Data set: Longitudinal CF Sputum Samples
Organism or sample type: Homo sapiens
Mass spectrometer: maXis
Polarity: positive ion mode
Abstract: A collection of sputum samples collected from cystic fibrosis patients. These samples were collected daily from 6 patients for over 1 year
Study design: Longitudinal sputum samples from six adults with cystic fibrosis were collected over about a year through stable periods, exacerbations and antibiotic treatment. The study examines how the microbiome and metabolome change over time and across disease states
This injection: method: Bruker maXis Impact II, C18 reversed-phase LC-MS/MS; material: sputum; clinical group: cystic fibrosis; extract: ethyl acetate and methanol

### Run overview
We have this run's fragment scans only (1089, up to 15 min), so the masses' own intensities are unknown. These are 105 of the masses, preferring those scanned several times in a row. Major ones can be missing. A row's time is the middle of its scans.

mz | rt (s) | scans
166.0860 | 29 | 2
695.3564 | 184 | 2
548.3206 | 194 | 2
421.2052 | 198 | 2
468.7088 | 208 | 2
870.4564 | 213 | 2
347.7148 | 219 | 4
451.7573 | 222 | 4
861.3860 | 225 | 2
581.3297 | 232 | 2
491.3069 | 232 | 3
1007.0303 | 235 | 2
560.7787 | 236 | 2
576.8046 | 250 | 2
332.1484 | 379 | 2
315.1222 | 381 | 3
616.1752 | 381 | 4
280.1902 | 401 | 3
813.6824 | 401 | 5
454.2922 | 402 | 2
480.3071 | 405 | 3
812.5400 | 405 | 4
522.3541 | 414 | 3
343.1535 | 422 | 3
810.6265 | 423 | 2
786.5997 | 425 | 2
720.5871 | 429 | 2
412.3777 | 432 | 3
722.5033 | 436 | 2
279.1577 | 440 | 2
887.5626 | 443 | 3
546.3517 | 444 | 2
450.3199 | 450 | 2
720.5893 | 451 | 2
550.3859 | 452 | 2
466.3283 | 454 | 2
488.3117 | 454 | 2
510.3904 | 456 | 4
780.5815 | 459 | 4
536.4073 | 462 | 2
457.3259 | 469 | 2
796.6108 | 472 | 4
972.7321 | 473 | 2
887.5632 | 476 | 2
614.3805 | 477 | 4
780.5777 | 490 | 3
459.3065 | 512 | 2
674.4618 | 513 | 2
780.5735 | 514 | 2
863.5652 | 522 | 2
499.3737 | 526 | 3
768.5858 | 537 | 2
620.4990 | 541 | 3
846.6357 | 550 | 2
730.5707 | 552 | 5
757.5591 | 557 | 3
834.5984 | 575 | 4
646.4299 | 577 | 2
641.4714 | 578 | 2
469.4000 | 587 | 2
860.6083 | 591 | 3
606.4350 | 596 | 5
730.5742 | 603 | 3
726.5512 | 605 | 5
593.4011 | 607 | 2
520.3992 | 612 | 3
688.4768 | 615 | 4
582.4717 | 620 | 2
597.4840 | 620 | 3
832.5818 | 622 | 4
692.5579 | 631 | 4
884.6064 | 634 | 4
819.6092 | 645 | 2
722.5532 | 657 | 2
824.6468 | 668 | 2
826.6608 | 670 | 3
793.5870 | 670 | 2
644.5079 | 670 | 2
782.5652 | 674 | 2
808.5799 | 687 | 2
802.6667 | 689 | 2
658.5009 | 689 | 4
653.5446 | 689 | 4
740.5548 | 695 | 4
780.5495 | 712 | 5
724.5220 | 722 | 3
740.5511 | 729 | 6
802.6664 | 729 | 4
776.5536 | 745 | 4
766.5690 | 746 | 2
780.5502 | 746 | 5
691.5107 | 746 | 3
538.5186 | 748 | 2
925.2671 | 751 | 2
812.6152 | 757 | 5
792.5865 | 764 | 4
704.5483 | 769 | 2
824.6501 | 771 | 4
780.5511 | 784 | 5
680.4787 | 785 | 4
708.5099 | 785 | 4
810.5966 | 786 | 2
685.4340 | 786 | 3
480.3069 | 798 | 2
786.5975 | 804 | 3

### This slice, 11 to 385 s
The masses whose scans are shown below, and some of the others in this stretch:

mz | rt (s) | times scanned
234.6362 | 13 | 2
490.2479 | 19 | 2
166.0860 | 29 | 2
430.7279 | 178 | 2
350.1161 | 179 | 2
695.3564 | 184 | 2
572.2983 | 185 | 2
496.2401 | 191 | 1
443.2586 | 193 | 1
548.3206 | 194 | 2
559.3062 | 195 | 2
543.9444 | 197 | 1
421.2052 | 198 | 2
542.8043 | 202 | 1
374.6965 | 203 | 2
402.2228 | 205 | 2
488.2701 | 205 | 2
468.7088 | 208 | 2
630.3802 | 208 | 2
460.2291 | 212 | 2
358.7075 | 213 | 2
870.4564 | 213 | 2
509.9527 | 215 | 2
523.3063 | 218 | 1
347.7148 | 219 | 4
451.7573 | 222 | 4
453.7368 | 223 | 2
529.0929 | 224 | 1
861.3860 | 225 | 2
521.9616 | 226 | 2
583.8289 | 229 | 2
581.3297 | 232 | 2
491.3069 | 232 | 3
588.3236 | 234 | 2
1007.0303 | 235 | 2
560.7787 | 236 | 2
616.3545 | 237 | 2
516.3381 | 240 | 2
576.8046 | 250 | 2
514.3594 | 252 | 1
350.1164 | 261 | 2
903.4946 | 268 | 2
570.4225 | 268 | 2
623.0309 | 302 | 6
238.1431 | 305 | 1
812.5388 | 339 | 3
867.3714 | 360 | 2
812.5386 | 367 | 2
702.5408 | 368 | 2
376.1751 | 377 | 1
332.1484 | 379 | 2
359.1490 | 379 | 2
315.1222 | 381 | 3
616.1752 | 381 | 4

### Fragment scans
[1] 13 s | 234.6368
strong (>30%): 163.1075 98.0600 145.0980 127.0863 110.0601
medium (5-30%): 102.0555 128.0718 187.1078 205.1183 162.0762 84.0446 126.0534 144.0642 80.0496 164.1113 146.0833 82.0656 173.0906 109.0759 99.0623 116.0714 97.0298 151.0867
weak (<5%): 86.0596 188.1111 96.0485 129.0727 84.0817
Not annotated.

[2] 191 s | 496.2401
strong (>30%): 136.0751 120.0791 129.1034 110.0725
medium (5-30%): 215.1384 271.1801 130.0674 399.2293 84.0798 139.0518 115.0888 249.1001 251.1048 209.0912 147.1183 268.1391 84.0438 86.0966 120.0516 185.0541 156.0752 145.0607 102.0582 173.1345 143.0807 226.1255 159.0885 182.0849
Likely formula C22H33N5O8 ([M+H]+, ion C22H34N5O8+). Estimated probability 0.84. Class: Polypeptides. A better scan would help confirm this.
Possible structures for C22H33N5O8 [M+H]+ (probability): CCC(C)C(NC(=O)C(Cc1ccc(O)cc1)NC(=O)C(CC(N)=O)NC(=O)C(N)CO)C(=O)O (in silico): 0.06; CC(C)CC(NC(=O)C(Cc1ccc(O)cc1)NC(=O)C(CC(N)=O)NC(=O)C(N)CO)C(=O)O (in silico): 0.04; other: 0.90
Fragment ions: 271.1801 = C17H23N2O+; 249.1001 = C14H11N5+•; 215.1384 = C10H19N2O3+; 209.0912 = C10H13N2O3+; 185.0541 = C5H7N5O3+•; 145.0607 = C5H9N2O3+; 143.0807 = C6H11N2O2+; 136.0751 = C8H10NO+; 86.0966 = C5H12N+; 84.0798 = C5H10N+; 84.0438 = C4H6NO+

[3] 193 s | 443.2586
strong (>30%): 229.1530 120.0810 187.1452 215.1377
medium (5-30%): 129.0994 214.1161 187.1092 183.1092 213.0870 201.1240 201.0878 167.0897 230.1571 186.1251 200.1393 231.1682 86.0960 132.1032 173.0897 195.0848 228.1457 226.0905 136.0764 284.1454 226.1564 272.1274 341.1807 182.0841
Fragments with one fitting formula: 120.0810 C8H10N+, 86.0960 C5H12N+. Commonly read as 120.0810 (phenylalanine immonium), though other structures fit.

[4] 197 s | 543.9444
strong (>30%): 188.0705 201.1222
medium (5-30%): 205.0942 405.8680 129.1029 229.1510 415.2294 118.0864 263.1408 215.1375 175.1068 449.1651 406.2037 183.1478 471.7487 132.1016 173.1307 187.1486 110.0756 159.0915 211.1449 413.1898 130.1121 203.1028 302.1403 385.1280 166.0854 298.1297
Fragments with one fitting formula: 159.0915 C10H11N2+, 132.1016 C6H14NO2+, 118.0864 C5H12NO2+.

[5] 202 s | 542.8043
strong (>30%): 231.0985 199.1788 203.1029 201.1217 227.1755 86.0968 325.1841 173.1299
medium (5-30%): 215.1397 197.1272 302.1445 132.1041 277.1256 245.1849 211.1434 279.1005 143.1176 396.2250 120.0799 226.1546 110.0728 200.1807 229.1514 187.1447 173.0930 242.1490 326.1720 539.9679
Fragments with one fitting formula: 143.1176 C7H15N2O+, 120.0799 C8H10N+, 86.0968 C5H12N+. Commonly read as 120.0799 (phenylalanine immonium), 86.0968 (leucine or isoleucine immonium), though other structures fit.

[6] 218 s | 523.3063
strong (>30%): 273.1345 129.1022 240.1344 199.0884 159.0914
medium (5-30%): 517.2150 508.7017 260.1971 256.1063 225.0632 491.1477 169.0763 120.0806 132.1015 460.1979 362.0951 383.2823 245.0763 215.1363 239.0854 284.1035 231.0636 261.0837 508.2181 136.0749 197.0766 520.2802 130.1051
Fragments with one fitting formula: 159.0914 C10H11N2+, 132.1015 C6H14NO2+, 129.1022 C6H13N2O+, 120.0806 C8H10N+. Commonly read as 159.0914 (tryptophan immonium), 120.0806 (phenylalanine immonium), though other structures fit.

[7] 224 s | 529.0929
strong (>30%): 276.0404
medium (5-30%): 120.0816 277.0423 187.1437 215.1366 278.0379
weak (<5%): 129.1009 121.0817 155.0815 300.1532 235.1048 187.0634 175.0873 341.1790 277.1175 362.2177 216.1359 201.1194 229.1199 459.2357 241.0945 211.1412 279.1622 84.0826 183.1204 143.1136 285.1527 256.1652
Likely formula C10H11N3O3S ([2M+Na]+, ion C20H22N6NaO6S2+). Estimated probability 0.92. Class: Benzene and substituted derivatives. Another ion of the same compound would help confirm this.

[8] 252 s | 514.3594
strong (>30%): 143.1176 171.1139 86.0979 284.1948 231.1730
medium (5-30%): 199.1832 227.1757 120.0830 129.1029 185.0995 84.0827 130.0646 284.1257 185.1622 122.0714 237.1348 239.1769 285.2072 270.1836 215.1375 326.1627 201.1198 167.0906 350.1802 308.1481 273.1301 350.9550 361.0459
Tentative composition C25H48N5O6+. Estimated probability 0.64.
Fragment ions: 284.1948 = C14H26N3O3+; 284.1257 = C14H20O6+•; 270.1836 = C18H24NO+; 237.1348 = C11H17N4O2+; 231.1730 = C16H23O+; 227.1757 = C12H23N2O2+; 215.1375 = C10H19N2O3+; 167.0906 = C6H15O5+; 143.1176 = C7H15N2O+; 130.0646 = C9H8N+; 122.0714 = C6H8N3+

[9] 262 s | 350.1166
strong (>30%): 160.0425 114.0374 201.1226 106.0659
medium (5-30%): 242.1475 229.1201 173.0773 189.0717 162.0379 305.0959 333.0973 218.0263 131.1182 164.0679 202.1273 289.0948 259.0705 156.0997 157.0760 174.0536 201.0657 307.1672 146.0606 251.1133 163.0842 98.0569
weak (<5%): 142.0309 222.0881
[M+H]+ of C16H19N3O4S; probably Ampicillin, CC1(C)SC2C(NC(=O)C(N)c3ccccc3)C(=O)N2C1C(=O)O or a near isomer. Estimated probability 0.75.
Possible structures for C16H19N3O4S [M+H]+ (probability): Ampicillin, CC1(C)SC2C(NC(=O)C(N)c3ccccc3)C(=O)N2C1C(=O)O: 0.47; CC1(C)SC(=O)C(NC(=O)C(N)c2ccccc2)=CNC1C(=O)O: 0.09; CC1(C)SC2C(C(=O)O)N=C(C(N)c3ccccc3)N2C1C(=O)O: 0.06; CC1(C(=O)O)CSC2C(NC(=O)C(N)c3ccccc3)C(=O)N2C1: 0.03; other: 0.35
Fragment ions: 305.0959 = C15H17N2O3S+; 259.0705 = C13H11N2O4+; 229.1201 = C13H15N3O+•; 218.0263 = C11H8NO2S+; 201.0657 = C11H9N2O2+; 189.0717 = C12H13S+; 174.0536 = C10H8NO2+; 160.0425 = C6H10NO2S+; 157.0760 = C10H9N2+; 146.0606 = C9H8NO+; 142.0309 = C6H8NOS+; 131.1182 = C6H15N2O+; 114.0374 = C5H8NS+

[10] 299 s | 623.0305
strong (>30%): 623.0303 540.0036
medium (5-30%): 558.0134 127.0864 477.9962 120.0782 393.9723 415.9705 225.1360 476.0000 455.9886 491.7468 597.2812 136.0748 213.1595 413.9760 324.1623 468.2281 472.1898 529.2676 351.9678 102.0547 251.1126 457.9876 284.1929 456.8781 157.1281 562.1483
Fragments with one fitting formula: 127.0864 C6H11N2O+, 102.0547 C4H8NO2+.

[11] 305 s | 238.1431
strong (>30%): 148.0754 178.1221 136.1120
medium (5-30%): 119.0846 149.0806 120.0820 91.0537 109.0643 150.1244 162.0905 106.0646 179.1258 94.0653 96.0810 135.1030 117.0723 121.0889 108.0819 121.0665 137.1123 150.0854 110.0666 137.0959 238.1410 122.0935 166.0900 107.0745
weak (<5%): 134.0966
Likely formula C13H19NO3 ([M+H]+, ion C13H20NO3+). Estimated probability 0.93.
Fragment ions: 238.1410 = C13H20NO3+ precursor; 178.1221 = C11H16NO+; 162.0905 = C10H12NO+; 148.0754 = C9H10NO+; 137.0959 = C9H13O+; 136.1120 = C9H14N+; 134.0966 = C9H12N+; 119.0846 = C9H11+; 109.0643 = C7H9O+; 106.0646 = C7H8N+; 96.0810 = C6H10N+; 94.0653 = C6H8N+; 91.0537 = C7H7+

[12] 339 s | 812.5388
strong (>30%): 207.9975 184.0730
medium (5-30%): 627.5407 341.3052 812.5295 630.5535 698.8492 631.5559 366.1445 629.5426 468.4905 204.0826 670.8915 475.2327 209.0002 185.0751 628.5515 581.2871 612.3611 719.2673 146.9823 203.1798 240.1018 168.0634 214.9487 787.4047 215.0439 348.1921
A weak lead: PS 38:4, C44H78NO10P, [M+H]+. A better scan would help confirm this. Estimated probability 0.51.
Fragment ions: 630.5535 = C41H74O4+•; 628.5515 = C37H74NO6+; 475.2327 = C22H38NO8P+•; 366.1445 = C18H25NO5P+; 348.1921 = C16H31NO5P+; 341.3052 = C21H41O3+; 240.1018 = C15H14NO2+; 203.1798 = C15H23+

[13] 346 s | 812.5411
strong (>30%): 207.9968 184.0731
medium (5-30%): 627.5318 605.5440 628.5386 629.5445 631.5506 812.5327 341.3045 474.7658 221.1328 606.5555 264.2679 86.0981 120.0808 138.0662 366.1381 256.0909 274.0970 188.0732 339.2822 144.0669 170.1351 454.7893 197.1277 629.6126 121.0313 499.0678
A weak lead: PS 38:4, C44H78NO10P, [M+H]+. Estimated probability 0.58.
Fragment ions: 812.5327 = C44H79NO10P+ precursor; 631.5506 = C37H75O7+; 628.5386 = C37H75NO4P+; 627.5318 = C41H71O4+; 341.3045 = C21H41O3+; 264.2679 = C18H34N+; 221.1328 = C17H17+; 120.0808 = C8H10N+

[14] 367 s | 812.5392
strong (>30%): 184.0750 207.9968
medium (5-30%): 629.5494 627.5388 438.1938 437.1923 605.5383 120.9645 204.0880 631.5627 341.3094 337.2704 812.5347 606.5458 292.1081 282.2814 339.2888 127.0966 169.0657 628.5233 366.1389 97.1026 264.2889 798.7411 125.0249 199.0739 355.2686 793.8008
A weak lead: PS 38:4, C44H78NO10P, [M+H]+. A better scan would help confirm this. Estimated probability 0.68.
Fragment ions: 631.5627 = C41H75O4+; 629.5494 = C41H73O4+; 606.5458 = C38H72NO4+; 438.1938 = C26H31O4P+•; 437.1923 = C19H34O9P+; 339.2888 = C21H39O3+; 292.1081 = C15H19NO3P+; 199.0739 = C13H11O2+

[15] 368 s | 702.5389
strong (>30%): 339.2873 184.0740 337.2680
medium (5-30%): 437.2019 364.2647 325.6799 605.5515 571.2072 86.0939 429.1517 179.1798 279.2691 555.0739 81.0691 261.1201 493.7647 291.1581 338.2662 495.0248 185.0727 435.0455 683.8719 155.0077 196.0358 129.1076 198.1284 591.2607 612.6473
Tentative composition C39H77NO7P+. A better scan would help confirm this.

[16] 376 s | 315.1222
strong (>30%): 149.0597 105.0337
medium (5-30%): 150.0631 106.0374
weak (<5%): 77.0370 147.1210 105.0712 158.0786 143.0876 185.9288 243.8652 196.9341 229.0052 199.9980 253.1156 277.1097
[M+H]+ of C18H18O5; best candidate, uncertain: Diethylene glycol dibenzoate, O=C(OCCOCCOC(=O)c1ccccc1)c1ccccc1. Estimated probability 0.68. Class: Benzene and substituted derivatives. A better scan would help confirm this.
Possible structures for C18H18O5 [M+H]+ (probability): Diethylene glycol dibenzoate, O=C(OCCOCCOC(=O)c1ccccc1)c1ccccc1: 0.68; other: 0.32
Fragment ions: 149.0597 = C9H9O2+; 105.0337 = C7H5O+

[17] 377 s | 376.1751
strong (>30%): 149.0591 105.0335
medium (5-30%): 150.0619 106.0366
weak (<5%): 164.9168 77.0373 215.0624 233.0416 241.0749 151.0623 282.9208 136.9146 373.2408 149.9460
Best structure, with high confidence: Triethylene glycol dibenzoate, O=C(OCCOCCOCCOC(=O)c1ccccc1)c1ccccc1 (C20H22O6, [M+NH4]+). Estimated probability 0.97. Class: Benzene and substituted derivatives.
Possible structures for C20H22O6 [M+NH4]+ (probability): Triethylene glycol dibenzoate, O=C(OCCOCCOCCOC(=O)c1ccccc1)c1ccccc1: 0.97; other: 0.03
Fragment ions: 149.0591 = C9H9O2+ (*CCOC(=O)c1ccccc1); 105.0335 = C7H5O+ benzoyl

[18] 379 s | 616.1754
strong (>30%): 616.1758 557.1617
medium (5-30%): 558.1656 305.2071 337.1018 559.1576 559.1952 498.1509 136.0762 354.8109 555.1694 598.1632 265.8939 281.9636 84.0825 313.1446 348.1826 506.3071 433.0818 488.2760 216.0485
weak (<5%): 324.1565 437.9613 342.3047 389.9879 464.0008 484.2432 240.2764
Neutral losses: H2O to 598.1632. Candidate ion formulas, none certain: C26H32F2N3O10S+ 0.22; C26H29F3N3O11+ 0.18.

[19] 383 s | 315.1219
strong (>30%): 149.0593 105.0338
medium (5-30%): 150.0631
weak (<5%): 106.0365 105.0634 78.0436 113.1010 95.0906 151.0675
Likely Diethylene glycol dibenzoate, O=C(OCCOCCOC(=O)c1ccccc1)c1ccccc1 (C18H18O5, [M+H]+). Estimated probability 0.83.
Possible structures for C18H18O5 [M+H]+ (probability): Diethylene glycol dibenzoate, O=C(OCCOCCOC(=O)c1ccccc1)c1ccccc1: 0.83; other: 0.17
Fragment ions: 149.0593 = C9H9O2+ (*CCOC(=O)c1ccccc1); 105.0338 = C7H5O+ benzoyl

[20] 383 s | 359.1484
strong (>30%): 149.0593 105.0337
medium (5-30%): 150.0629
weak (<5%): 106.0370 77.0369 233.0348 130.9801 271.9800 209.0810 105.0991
Elutes with scan 17, and together they fit one molecule, C20H22O6, as [M+NH4]+ there and [M+H]+ here. Likely Triethylene glycol dibenzoate, O=C(OCCOCCOCCOC(=O)c1ccccc1)c1ccccc1 (C20H22O6, [M+H]+). Estimated probability 0.89.
Possible structures for C20H22O6 [M+H]+ (probability): Triethylene glycol dibenzoate, O=C(OCCOCCOCCOC(=O)c1ccccc1)c1ccccc1: 0.89; other: 0.11
Fragment ions: 149.0593 = C9H9O2+ (*CCOC(=O)c1ccccc1); 105.0337 = C7H5O+ benzoyl

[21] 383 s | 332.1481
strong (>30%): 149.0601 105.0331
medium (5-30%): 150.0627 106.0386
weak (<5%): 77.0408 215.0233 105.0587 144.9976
Elutes with scan 19, and together they fit one molecule, C18H18O5, as [M+H]+ there and [M+NH4]+ here. Best structure, with high confidence: Diethylene glycol dibenzoate, O=C(OCCOCCOC(=O)c1ccccc1)c1ccccc1 (C18H18O5, [M+NH4]+). A better scan would help confirm this. Estimated probability 0.91.
Possible structures for C18H18O5 [M+NH4]+ (probability): Diethylene glycol dibenzoate, O=C(OCCOCCOC(=O)c1ccccc1)c1ccccc1: 0.91; other: 0.09
Fragment ions: 149.0601 = C9H9O2+ (*CCOC(=O)c1ccccc1); 105.0331 = C7H5O+ benzoyl

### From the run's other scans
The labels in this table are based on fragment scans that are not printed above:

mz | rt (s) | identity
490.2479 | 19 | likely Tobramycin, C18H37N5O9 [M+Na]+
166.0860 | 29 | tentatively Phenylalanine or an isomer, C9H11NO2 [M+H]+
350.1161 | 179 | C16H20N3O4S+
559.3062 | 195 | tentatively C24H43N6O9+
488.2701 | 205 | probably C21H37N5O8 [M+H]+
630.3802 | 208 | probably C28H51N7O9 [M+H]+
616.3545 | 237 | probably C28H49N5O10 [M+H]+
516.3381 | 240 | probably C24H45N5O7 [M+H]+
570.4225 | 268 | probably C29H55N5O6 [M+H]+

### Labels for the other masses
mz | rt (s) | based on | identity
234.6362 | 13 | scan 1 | no label
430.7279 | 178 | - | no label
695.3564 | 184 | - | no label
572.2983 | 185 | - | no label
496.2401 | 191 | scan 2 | probably C22H33N5O8 [M+H]+
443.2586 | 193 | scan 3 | no label
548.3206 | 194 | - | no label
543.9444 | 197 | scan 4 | no label
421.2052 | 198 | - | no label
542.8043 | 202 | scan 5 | no label
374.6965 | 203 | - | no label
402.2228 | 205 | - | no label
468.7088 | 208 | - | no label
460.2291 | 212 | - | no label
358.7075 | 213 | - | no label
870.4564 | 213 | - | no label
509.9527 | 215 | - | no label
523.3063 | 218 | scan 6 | no label
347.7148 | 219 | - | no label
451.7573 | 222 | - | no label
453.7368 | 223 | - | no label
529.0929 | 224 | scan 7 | probably C10H11N3O3S [2M+Na]+
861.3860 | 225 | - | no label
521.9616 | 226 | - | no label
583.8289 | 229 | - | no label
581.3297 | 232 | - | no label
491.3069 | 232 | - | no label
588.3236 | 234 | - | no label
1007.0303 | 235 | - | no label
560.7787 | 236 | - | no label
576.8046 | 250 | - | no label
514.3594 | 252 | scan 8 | tentatively C25H48N5O6+
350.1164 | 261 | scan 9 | likely Ampicillin or an isomer, C16H19N3O4S [M+H]+
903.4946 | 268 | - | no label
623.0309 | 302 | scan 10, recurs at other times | no label (perhaps background, or a peak's tail)
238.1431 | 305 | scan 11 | probably C13H19NO3 [M+H]+
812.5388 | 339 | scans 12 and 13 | tentatively PS 38:4, C44H78NO10P [M+H]+
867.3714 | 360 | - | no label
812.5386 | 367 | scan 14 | tentatively PS 38:4, C44H78NO10P [M+H]+
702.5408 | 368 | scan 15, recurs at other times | tentatively C39H77NO7P+ (perhaps background, or a peak's tail)
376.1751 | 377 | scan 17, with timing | probably [M+NH4]+ of the molecule that gives 359.1490 (likely Triethylene glycol dibenzoate), usually a lab contaminant
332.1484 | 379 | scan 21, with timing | probably [M+NH4]+ of the molecule that gives 315.1222 (likely Diethylene glycol dibenzoate), usually a lab contaminant
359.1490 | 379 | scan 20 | likely Triethylene glycol dibenzoate, C20H22O6 [M+H]+, usually a lab contaminant
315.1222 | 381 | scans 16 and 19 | likely Diethylene glycol dibenzoate, C18H18O5 [M+H]+, usually a lab contaminant
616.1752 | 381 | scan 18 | no label

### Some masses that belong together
- At 379 s, 2 masses probably come from one molecule, likely Triethylene glycol dibenzoate (C20H22O6), usually a lab contaminant: 359.1490 [M+H]+ and 376.1751 [M+NH4]+.
- At 381 s, 2 masses probably come from one molecule, likely Diethylene glycol dibenzoate (C18H18O5), usually a lab contaminant: 315.1222 [M+H]+ and 332.1484 [M+NH4]+.